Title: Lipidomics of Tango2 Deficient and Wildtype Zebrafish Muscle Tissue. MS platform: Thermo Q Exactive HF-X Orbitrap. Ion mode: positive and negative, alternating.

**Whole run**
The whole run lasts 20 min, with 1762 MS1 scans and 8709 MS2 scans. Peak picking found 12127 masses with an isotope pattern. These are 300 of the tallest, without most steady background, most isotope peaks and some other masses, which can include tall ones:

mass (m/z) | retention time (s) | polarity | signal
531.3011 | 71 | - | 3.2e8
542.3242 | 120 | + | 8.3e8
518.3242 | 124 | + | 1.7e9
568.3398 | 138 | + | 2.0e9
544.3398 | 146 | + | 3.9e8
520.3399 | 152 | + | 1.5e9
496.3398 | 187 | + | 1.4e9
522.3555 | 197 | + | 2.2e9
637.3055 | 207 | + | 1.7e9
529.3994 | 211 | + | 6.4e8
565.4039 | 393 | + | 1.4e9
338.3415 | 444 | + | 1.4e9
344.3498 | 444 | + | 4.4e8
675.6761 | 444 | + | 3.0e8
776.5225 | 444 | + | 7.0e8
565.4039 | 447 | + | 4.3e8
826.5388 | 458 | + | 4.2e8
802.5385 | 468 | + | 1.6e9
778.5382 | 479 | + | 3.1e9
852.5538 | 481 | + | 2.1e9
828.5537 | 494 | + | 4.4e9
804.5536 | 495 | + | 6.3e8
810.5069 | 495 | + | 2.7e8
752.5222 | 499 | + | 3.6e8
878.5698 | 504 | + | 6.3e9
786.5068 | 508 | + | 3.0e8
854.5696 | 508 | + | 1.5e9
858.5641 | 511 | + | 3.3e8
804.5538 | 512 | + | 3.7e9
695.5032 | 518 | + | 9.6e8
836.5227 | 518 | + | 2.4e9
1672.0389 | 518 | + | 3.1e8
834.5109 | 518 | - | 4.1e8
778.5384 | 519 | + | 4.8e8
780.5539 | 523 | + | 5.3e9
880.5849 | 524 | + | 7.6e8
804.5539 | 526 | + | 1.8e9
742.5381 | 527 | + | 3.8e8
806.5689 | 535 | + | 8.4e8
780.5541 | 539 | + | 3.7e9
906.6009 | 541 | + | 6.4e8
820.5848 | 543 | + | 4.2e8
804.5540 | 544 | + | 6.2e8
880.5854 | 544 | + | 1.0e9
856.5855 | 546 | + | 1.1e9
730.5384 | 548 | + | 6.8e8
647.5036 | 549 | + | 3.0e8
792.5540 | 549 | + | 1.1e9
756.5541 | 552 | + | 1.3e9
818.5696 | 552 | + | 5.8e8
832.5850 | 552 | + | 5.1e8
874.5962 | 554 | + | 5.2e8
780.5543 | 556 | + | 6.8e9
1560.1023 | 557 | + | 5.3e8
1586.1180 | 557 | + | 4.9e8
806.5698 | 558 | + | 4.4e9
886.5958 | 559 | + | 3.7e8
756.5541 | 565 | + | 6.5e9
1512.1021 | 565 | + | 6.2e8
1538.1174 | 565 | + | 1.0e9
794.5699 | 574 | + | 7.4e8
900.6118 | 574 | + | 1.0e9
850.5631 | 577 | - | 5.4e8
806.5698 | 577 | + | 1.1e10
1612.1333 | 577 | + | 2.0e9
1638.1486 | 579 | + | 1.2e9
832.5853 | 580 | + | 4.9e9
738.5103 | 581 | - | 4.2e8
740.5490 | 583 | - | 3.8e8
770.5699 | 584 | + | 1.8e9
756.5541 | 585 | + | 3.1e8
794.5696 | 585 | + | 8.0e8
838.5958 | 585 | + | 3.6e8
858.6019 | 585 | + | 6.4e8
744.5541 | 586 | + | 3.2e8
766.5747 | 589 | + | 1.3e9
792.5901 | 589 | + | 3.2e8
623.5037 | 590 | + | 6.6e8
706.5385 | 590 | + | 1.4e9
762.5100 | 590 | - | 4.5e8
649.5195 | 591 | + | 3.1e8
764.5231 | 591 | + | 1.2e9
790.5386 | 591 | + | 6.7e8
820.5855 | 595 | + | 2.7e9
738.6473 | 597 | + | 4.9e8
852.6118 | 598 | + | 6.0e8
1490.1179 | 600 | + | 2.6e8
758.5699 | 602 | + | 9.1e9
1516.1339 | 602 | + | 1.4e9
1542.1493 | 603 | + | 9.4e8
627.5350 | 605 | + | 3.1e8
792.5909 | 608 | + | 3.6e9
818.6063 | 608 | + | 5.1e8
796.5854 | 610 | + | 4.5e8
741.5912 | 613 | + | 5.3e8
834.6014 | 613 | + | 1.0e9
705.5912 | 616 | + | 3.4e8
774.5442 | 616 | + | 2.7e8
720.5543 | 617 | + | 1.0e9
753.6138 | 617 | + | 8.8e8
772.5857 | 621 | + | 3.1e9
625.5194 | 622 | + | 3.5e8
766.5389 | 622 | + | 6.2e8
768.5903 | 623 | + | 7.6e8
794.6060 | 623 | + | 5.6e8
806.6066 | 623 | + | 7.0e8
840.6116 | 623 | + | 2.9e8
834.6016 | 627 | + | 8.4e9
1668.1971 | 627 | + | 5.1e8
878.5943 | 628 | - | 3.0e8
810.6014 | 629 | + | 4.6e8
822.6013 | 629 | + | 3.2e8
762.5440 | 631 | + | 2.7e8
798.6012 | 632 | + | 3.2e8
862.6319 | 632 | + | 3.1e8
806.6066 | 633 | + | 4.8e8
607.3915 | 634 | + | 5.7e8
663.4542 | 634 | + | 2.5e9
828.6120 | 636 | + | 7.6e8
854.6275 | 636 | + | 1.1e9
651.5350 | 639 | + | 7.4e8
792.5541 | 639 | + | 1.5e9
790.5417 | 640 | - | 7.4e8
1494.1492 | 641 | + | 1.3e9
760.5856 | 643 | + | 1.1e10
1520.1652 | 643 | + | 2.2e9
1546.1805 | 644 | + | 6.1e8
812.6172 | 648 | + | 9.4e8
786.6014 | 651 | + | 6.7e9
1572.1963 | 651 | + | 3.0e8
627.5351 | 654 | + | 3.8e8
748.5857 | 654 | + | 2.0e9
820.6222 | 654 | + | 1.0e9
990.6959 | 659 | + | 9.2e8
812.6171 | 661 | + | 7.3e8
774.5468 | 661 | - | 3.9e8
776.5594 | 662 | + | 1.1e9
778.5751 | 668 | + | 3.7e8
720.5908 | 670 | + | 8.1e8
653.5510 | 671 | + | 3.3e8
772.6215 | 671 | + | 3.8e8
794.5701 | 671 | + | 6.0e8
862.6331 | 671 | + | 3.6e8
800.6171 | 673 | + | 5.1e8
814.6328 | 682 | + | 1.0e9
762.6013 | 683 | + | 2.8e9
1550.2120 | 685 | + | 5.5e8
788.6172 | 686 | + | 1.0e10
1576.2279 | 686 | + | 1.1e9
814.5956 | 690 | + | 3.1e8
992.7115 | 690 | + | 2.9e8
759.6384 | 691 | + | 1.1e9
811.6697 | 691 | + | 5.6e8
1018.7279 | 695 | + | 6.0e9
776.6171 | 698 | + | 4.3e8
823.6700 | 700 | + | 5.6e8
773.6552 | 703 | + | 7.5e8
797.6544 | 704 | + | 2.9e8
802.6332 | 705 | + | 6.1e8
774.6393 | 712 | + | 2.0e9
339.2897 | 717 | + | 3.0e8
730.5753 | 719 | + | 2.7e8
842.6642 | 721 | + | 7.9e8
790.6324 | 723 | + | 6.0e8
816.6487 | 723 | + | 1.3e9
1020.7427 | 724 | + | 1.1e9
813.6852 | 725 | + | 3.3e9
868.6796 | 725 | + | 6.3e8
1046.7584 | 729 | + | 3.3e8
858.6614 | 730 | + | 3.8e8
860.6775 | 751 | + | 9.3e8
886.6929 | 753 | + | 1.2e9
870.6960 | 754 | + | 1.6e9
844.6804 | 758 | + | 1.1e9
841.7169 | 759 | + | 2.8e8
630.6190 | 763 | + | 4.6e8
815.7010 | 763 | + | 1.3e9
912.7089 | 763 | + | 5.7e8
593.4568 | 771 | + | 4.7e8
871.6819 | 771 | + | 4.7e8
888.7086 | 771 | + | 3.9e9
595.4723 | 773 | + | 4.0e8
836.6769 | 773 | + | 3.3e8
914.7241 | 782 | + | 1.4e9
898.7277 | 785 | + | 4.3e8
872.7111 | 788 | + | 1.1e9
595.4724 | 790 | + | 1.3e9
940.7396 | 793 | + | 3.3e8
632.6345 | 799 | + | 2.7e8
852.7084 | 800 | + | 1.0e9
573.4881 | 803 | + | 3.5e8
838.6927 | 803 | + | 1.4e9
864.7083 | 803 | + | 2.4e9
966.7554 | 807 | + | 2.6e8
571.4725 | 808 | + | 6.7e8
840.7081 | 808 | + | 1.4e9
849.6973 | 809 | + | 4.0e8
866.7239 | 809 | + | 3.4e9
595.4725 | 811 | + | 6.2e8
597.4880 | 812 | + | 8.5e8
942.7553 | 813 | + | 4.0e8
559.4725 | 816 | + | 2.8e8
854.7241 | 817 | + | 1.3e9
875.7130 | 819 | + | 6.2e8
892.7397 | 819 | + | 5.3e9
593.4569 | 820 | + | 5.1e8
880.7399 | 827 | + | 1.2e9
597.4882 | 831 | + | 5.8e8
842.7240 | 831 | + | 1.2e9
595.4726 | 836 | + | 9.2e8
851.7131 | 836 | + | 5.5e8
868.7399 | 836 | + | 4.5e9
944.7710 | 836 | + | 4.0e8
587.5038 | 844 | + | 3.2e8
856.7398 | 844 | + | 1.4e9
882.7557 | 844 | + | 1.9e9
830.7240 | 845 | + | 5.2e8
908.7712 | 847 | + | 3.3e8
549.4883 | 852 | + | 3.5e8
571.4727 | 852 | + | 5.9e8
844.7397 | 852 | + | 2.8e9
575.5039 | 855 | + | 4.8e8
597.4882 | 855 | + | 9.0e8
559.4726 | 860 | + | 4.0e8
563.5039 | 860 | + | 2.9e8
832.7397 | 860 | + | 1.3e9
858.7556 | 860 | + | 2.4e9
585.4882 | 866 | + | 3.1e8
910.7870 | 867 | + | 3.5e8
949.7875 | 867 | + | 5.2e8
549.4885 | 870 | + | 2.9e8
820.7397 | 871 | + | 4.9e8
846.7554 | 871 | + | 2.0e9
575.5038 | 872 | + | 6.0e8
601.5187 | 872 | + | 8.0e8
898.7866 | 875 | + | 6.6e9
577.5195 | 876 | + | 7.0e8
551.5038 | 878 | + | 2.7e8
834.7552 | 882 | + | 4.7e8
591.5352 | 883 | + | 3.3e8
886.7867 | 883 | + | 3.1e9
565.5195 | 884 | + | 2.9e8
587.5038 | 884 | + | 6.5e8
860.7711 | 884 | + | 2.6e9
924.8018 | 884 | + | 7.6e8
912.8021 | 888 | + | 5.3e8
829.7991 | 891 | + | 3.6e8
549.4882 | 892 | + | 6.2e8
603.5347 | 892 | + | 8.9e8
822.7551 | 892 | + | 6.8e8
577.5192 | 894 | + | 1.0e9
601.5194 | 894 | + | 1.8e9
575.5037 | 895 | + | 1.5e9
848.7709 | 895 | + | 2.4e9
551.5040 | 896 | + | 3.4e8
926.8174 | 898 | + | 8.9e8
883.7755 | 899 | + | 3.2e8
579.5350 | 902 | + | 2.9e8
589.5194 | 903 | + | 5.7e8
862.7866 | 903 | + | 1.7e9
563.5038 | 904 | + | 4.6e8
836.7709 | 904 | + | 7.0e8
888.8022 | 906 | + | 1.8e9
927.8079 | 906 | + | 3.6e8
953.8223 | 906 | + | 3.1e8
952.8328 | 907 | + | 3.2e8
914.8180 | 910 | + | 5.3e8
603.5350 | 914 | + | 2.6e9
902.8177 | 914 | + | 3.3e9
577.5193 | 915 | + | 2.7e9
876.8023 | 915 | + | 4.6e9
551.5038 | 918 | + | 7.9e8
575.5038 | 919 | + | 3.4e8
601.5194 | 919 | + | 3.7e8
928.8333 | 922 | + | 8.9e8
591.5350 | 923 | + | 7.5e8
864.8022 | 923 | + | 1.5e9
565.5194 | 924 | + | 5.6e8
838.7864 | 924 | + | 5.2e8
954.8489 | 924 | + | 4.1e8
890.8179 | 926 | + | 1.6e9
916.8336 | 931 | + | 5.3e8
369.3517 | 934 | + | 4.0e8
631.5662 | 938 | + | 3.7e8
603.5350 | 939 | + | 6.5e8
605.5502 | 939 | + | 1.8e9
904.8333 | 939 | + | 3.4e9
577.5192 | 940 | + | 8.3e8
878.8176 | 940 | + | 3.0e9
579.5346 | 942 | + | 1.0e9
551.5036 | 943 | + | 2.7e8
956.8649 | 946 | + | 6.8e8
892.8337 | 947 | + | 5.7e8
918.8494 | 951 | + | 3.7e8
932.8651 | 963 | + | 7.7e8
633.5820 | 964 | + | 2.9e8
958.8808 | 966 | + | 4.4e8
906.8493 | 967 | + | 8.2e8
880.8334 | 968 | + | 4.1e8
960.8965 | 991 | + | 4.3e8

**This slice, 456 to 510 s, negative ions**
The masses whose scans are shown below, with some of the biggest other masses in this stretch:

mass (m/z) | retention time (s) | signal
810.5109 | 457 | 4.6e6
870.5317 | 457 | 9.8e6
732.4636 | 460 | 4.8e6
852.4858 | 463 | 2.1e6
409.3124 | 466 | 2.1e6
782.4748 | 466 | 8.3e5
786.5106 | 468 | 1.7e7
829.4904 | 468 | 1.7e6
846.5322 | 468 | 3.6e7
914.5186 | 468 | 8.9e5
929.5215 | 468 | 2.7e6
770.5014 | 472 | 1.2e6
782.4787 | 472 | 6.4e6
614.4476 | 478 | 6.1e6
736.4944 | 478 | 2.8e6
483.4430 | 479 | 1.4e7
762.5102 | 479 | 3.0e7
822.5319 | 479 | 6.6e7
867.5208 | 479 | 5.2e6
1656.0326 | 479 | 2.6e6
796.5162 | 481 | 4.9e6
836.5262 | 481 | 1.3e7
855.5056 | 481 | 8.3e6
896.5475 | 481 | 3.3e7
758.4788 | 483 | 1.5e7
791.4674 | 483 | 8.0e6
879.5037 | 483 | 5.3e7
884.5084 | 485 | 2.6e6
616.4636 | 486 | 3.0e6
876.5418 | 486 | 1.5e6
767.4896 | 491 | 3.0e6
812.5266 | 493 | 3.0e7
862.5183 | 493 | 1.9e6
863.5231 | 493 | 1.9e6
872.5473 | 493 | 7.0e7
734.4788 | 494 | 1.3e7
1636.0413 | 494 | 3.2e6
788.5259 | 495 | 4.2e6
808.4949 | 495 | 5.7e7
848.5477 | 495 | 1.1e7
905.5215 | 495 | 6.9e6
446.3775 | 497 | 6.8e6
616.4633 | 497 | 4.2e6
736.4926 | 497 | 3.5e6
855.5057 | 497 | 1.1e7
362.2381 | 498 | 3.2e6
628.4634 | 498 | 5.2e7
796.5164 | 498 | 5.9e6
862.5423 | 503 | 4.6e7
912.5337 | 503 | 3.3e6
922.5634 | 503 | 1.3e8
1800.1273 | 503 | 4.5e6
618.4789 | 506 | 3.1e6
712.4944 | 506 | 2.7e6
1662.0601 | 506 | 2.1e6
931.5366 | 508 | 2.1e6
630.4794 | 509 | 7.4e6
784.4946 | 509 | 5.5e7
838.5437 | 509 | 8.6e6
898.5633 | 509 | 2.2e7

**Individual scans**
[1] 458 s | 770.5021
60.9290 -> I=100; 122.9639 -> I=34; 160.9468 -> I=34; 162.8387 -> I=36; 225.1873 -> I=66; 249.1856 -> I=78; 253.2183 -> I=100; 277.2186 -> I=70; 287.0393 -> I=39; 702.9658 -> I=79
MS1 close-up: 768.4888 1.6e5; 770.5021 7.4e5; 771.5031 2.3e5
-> Ion formula probably C41H73NO10P-. This scan alone may not settle the call.

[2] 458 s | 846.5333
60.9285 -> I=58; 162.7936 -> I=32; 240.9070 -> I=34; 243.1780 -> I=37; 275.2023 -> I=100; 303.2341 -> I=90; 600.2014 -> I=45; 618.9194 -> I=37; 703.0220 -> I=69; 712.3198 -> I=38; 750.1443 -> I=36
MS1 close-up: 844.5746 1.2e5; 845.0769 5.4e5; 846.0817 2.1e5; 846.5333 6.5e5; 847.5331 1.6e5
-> Ion formula probably C47H77NO10P-. This scan alone may not settle the call. Some main peaks are unassigned, so the spectrum may be mixed.

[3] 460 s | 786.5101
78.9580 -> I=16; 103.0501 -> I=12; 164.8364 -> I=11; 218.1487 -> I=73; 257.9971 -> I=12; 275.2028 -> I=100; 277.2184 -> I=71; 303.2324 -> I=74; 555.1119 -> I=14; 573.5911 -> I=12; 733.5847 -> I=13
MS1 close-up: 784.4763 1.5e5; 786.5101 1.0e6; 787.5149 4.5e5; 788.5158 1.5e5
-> Ion formula probably C45H73NO8P-.

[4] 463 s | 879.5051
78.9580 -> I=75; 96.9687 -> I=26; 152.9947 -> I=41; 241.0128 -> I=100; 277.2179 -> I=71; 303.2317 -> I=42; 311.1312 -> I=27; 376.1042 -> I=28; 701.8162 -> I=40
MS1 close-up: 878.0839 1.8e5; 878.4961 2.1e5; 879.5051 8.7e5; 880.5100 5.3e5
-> C47H76O13P-; most likely C47H77O13P as [M-H]-. No structure assigned. (p = 0.94). Class: Glycerophospholipids.
Peaks: 241.0128 C6H10O8P-; 277.2179 C18H29O2-; 311.1312 C19H19O4-

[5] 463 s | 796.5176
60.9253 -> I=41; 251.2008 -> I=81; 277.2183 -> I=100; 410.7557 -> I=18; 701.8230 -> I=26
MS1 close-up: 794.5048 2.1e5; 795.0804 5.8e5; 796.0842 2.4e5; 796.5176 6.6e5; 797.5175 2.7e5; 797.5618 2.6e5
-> Ion formula probably C43H75NO10P-. This scan alone may not settle the call.

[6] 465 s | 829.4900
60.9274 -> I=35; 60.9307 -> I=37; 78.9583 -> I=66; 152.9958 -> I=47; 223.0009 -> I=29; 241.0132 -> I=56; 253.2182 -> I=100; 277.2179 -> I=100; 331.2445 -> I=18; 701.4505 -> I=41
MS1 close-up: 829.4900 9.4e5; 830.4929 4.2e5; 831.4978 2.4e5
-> PI 16:1_18:3, C43H75O13P, [M-H]-; phosphatidylinositol by its class-specific fragments.
Peaks: 152.9958 C3H6O5P-; 241.0132 C6H10O8P-; 253.2182 C16H29O2-; 277.2179 C18H29O2-; 331.2445 C25H31-

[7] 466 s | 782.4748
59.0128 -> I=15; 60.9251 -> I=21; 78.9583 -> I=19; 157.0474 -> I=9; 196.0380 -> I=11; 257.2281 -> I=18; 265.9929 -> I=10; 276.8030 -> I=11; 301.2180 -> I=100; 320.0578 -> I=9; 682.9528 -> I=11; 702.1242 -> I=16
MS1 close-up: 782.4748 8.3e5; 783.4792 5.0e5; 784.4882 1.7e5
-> phosphatidylethanolamine; PE 20:5_20:5; C45H70NO8P; [M-H]-.
Peaks: 196.0380 C5H11NO5P-; 257.2281 C19H29-; 301.2180 C20H29O2-; 320.0578 C18H10NO5-

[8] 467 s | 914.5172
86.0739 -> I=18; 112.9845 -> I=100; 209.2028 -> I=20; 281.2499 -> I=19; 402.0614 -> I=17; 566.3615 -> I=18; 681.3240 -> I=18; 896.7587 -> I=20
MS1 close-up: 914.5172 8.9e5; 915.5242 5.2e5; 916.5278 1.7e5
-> Ion formula probably C48H78NNaO12P-. This ion alone may not settle the call.

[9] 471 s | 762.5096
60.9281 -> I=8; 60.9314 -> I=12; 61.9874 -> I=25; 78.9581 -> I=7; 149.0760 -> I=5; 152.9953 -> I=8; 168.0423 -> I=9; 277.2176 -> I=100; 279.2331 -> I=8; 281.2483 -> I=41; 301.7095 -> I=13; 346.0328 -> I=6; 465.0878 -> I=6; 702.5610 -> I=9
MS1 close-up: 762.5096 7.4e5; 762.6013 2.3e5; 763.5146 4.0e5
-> Ion formula C43H73NO8P-; adduct and structure open. (p = 1.00). Class: Glycerophospholipids.
Peaks: 277.2176 C18H29O2-; 279.2331 C18H31O2-

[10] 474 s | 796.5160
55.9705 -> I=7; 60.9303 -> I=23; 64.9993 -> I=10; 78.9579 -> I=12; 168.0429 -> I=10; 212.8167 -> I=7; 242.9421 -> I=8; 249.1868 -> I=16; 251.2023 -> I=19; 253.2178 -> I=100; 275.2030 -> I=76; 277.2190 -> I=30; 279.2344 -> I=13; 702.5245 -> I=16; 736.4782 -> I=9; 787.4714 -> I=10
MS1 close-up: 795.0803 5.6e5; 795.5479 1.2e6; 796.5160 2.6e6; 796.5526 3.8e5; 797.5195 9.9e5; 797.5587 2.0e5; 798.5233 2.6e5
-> C43H75NO10P-; most likely C42H74NO8P as [M+HCOO]-. No structure assigned. (p = 0.90). Class: Glycerophospholipids.
Peaks: 168.0429 C4H11NO4P-; 249.1868 C16H25O2-; 251.2023 C16H27O2-; 253.2178 C16H29O2-; 275.2030 C18H27O2-; 277.2190 C18H29O2-; 279.2344 C18H31O2-

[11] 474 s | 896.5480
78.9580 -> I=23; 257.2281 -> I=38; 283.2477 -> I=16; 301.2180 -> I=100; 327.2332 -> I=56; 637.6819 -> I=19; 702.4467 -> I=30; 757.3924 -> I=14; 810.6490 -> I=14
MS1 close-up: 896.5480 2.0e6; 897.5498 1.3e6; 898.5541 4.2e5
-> C51H79NO10P-; most likely C50H78NO8P as [M+HCOO]-. No structure assigned. (p = 0.89). Class: Glycerophospholipids.
Peaks: 257.2281 C19H29-; 301.2180 C20H29O2-; 702.4467 C44H63O5P-•

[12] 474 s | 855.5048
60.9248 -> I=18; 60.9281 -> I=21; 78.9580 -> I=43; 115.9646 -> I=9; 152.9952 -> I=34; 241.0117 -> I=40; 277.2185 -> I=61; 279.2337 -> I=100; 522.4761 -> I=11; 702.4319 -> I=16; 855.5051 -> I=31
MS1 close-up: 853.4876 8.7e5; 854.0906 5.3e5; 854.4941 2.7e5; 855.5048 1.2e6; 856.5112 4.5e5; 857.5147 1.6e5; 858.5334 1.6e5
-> Fragments are those of a phosphatidylinositol. Mass fits PI 18:2_18:3, C45H77O13P, as [M-H]-.
Peaks: 277.2185 C18H29O2-; 279.2337 C18H31O2-; 702.4319 C40H63O8P-•; 855.5051 precursor

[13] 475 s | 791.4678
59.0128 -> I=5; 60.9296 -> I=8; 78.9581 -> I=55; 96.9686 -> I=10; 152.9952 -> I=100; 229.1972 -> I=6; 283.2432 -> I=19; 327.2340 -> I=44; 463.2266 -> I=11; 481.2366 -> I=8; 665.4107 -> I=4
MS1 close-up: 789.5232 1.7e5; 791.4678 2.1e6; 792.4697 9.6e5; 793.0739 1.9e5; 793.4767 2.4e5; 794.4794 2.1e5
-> Level 3: PA 22:6_22:6 | C47H69O8P | [M-H]-.
Peaks: 229.1972 C17H25-; 283.2432 C21H31-; 327.2340 C22H31O2-; 463.2266 C25H36O6P-; 481.2366 C25H38O7P-

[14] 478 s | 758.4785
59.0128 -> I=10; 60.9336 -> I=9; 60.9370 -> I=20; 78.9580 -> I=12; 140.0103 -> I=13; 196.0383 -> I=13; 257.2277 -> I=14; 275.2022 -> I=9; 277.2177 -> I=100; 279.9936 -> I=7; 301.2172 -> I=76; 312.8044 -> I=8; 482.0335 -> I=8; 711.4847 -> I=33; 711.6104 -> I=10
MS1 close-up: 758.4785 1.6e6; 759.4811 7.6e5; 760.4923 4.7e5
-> This mass peaks at the same time as that of scan 5, and together they fit one molecule, C41H72NO8P, as [M+CH3COO]- there and [M+Na-2H]- here. Going by this scan only: PE 18:3_20:5, C43H70NO8P, [M-H]-; phosphatidylethanolamine by its class-specific fragments.
Peaks: 196.0383 C5H11NO5P-; 257.2277 C19H29-; 275.2022 C18H27O2-; 277.2177 C18H29O2-; 301.2172 C20H29O2-

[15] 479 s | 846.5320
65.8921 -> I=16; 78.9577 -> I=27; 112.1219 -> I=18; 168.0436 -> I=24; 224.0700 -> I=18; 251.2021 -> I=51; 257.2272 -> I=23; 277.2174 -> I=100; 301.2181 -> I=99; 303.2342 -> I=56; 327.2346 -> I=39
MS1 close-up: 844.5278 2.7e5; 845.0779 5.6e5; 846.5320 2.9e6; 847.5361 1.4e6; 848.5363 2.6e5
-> C47H77NO10P-; most likely C46H76NO8P as [M+HCOO]-. No structure assigned. (p = 0.89). Class: Glycerophospholipids.
Peaks: 168.0436 C4H11NO4P-; 224.0700 C7H15NO5P-; 251.2021 C16H27O2-; 277.2174 C18H29O2-; 301.2181 C20H29O2-; 303.2342 C20H31O2-; 327.2346 C22H31O2-

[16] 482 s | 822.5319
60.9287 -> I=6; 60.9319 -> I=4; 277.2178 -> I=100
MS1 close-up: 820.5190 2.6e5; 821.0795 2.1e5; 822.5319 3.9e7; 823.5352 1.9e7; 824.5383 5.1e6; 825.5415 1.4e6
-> Tentatively the lipid PC 36:6 (C44H76NO8P, [M+HCOO]-). (p = 0.52).
Peaks: 277.2178 C18H29O2-

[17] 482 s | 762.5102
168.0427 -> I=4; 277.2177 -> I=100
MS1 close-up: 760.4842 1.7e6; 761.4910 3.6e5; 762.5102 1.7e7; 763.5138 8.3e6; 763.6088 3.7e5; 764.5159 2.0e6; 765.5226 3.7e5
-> C43H73NO8P-; most likely C43H74NO8P as [M-H]-. No structure assigned. (p = 0.86). Class: Glycerophospholipids.
Peaks: 277.2177 C18H29O2-
Chance of each structure for C43H74NO8P [M-H]-: CCC=CCC=CCC=CCCCCCCCC(=O)OCC(COP(=O)(O)OCCN(C)C)OC(=O)CCCCC=CCC=CCC=CCCCCC: 0.11; none of these: 0.89

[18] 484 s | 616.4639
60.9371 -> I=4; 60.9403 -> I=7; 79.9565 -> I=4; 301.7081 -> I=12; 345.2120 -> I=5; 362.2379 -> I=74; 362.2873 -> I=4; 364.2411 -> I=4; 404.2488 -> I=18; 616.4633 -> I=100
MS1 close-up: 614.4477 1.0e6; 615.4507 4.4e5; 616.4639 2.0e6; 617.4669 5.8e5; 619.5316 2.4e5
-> Ranked ion formulas (unconfirmed): C34H66NO6S-, score 0.13. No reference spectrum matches.

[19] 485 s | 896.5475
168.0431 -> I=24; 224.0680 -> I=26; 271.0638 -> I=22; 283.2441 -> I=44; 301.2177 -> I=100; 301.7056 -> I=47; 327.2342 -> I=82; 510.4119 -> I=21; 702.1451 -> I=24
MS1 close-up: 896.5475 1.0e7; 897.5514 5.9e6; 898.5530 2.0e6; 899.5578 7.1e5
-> Likely the lipid PE 44:11 (C49H76NO8P, [M+CH3COO]-). This ion alone may not settle the call. (p = 0.80).
Peaks: 168.0431 C4H11NO4P-; 271.0638 C11H14NO5P-•; 283.2441 C21H31-; 301.2177 C20H29O2-; 327.2342 C22H31O2-

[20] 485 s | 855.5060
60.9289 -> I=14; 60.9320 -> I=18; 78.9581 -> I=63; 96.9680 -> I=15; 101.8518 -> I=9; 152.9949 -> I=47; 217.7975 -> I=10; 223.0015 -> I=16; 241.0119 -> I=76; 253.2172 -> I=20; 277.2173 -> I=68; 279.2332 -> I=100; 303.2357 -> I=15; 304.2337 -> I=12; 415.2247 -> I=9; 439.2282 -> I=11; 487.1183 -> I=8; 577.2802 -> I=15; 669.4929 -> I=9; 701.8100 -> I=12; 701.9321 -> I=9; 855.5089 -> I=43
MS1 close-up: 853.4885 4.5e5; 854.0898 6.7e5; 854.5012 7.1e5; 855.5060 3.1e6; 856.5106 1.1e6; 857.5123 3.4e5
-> [M-H]- of PI 18:2_18:3, C45H77O13P (rule-based lipid annotation).
Peaks: 223.0015 C6H8O7P-; 241.0119 C6H10O8P-; 277.2173 C18H29O2-; 279.2332 C18H31O2-; 577.2802 C27H46O11P-; 855.5089 precursor

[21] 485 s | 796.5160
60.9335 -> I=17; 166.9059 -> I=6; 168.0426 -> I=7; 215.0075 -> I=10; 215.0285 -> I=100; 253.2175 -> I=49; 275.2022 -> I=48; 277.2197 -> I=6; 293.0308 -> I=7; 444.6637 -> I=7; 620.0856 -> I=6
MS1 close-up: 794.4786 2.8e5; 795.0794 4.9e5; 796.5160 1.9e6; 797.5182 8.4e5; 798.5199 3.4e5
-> Tentatively the lipid PC 34:5 (C42H74NO8P, [M+HCOO]-). (p = 0.56).
Peaks: 253.2175 C16H29O2-; 275.2022 C18H27O2-; 277.2197 C18H29O2-

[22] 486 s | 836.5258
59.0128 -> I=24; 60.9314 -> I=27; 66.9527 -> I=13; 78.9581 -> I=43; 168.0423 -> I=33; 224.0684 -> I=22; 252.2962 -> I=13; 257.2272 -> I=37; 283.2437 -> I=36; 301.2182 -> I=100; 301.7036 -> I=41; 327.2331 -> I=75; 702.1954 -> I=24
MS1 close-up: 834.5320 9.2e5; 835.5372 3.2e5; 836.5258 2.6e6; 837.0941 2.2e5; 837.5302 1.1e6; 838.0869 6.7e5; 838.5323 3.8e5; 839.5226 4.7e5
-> Elutes with scan 19, and the two masses fit one molecule, C49H76NO8P, as [M+CH3COO]- there and [M-H]- here. So this ion is probably C49H75NO8P-.

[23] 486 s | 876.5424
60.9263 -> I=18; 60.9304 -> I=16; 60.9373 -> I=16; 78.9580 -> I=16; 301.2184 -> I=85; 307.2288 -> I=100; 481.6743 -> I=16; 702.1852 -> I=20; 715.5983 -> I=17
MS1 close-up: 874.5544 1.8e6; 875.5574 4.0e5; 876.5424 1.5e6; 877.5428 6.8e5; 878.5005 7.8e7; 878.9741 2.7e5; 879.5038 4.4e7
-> Ion formula probably C48H79NO11P-. (p = 0.59).
Peaks: 301.2184 C20H29O2-; 307.2288 C19H31O3-

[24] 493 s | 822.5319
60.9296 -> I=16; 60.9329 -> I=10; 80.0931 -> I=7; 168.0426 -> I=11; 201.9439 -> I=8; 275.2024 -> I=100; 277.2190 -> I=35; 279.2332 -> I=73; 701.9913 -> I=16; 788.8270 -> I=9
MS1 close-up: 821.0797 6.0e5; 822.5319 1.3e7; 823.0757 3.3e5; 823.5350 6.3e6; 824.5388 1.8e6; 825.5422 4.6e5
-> C45H77NO10P-; most likely C44H76NO8P as [M+HCOO]-. No structure assigned. (p = 0.91). Class: Glycerophospholipids.
Peaks: 168.0426 C8H8O4-•; 275.2024 C18H27O2-; 277.2190 C18H29O2-; 279.2332 C18H31O2-

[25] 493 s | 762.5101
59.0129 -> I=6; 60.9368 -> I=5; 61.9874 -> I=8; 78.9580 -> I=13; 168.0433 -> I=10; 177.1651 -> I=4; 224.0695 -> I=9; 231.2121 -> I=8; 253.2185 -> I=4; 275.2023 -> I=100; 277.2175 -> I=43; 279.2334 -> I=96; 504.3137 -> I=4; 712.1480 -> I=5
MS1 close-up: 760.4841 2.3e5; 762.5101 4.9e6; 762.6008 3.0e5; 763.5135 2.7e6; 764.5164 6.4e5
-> Likely the lipid PE 38:6 (C43H74NO8P, [M-H]-). This scan alone may not settle the call. (p = 0.80).
Peaks: 168.0433 C4H11NO4P-; 177.1651 C13H21-; 224.0695 C7H15NO5P-; 231.2121 C17H27-; 253.2185 C16H29O2-; 275.2023 C18H27O2-; 277.2175 C18H29O2-; 279.2334 C18H31O2-; 504.3137 C25H47NO7P-

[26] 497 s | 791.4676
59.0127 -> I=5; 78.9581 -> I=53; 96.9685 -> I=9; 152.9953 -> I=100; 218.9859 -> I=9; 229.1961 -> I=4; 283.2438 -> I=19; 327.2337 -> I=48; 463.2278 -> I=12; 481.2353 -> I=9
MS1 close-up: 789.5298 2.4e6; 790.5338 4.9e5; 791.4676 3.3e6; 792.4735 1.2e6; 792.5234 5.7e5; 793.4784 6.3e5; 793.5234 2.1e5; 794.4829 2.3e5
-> Level 3: PA 22:6_22:6 | C47H69O8P | [M-H]-.
Peaks: 229.1961 C17H25-; 283.2438 C21H31-; 327.2337 C22H31O2-; 463.2278 C25H36O6P-

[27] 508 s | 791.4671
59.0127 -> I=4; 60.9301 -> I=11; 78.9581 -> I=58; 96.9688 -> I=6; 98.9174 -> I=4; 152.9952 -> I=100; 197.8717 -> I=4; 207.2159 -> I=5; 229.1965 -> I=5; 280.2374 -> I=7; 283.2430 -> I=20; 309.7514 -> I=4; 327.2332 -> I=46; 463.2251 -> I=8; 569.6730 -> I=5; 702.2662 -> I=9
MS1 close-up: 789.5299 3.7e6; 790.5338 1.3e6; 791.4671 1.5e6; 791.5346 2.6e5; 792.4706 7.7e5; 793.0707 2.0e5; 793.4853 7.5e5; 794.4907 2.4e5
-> Fragments are those of a phosphatidic acid. Mass fits PA 22:6_22:6, C47H69O8P, as [M-H]-. Double-bond positions are not determined.
Peaks: 229.1965 C17H25-

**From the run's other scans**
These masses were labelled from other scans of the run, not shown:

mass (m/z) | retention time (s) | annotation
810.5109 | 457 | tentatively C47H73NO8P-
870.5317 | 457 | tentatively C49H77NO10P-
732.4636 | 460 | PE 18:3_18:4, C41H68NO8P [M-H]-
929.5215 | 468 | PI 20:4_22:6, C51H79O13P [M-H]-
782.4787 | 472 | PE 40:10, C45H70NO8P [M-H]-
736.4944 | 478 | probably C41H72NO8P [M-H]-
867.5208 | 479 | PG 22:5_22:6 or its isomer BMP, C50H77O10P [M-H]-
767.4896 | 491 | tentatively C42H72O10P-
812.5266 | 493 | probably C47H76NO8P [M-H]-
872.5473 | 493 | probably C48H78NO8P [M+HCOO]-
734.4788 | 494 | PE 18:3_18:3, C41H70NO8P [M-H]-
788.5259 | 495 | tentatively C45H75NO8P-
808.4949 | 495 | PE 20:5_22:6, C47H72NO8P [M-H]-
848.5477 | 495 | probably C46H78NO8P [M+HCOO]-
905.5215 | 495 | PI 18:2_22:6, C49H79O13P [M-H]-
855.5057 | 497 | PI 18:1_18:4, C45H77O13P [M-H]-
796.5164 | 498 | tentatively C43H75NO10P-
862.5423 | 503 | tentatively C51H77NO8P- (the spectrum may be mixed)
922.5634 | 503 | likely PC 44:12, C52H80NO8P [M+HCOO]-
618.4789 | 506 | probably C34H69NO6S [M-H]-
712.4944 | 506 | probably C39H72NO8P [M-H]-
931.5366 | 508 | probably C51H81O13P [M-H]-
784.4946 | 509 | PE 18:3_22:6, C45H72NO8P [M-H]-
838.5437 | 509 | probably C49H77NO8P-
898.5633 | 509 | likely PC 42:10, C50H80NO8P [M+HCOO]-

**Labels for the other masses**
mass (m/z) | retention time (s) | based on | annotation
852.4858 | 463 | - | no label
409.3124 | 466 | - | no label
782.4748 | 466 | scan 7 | PE 20:5_20:5, C45H70NO8P [M-H]-
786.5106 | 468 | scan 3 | tentatively C45H73NO8P-
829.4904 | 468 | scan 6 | PI 16:1_18:3, C43H75O13P [M-H]-
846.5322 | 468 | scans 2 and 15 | probably C46H76NO8P [M+HCOO]-
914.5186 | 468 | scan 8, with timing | probably [M+HCOO+HCOONa]- of the molecule that gives 846.5322 (C46H76NO8P)
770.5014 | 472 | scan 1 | tentatively C41H73NO10P-
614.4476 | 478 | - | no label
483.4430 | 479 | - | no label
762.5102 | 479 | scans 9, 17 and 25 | likely PE 38:6, C43H74NO8P [M-H]-
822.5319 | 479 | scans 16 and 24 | tentatively PC 36:6, C44H76NO8P [M+HCOO]-
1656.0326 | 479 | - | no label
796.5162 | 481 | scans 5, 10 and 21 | tentatively PC 34:5, C42H74NO8P [M+HCOO]-
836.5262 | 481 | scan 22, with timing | probably [M-H]- of the molecule that gives 896.5475 (likely PE 44:11)
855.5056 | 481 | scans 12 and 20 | PI 18:2_18:3, C45H77O13P [M-H]-
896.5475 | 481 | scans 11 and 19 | likely PE 44:11, C49H76NO8P [M+CH3COO]-
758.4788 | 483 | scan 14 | PE 18:3_20:5, C43H70NO8P [M-H]-
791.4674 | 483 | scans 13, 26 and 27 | PA 22:6_22:6, C47H69O8P [M-H]-
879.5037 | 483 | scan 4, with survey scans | probably an isotope peak of 878.5004, and not the ion that its scan alone suggests
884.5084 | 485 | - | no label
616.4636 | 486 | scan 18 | no label
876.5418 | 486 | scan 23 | tentatively C48H79NO11P-
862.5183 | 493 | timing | probably [M+Cl]- of the molecule that gives 872.5473 (C48H78NO8P)
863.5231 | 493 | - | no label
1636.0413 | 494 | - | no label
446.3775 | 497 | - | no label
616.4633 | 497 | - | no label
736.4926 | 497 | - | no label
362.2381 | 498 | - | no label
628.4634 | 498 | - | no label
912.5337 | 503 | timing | probably [M+Cl]- of the molecule that gives 922.5634 (likely PC 44:12)
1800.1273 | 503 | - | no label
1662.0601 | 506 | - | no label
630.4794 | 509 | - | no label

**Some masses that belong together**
- At 468 s, 2 masses probably come from one molecule, C46H76NO8P: 846.5322 [M+HCOO]- and 914.5186 [M+HCOO+HCOONa]-.
- At 481 s, 2 masses probably come from one molecule, likely PE 44:11 (C49H76NO8P): 896.5475 [M+CH3COO]- and 836.5262 [M-H]-.
- At 493 s, 2 masses probably come from one molecule, C48H78NO8P: 872.5473 [M+HCOO]- and 862.5183 [M+Cl]-.
- At 503 s, 2 masses probably come from one molecule, likely PC 44:12 (C52H80NO8P): 922.5634 [M+HCOO]- and 912.5337 [M+Cl]-.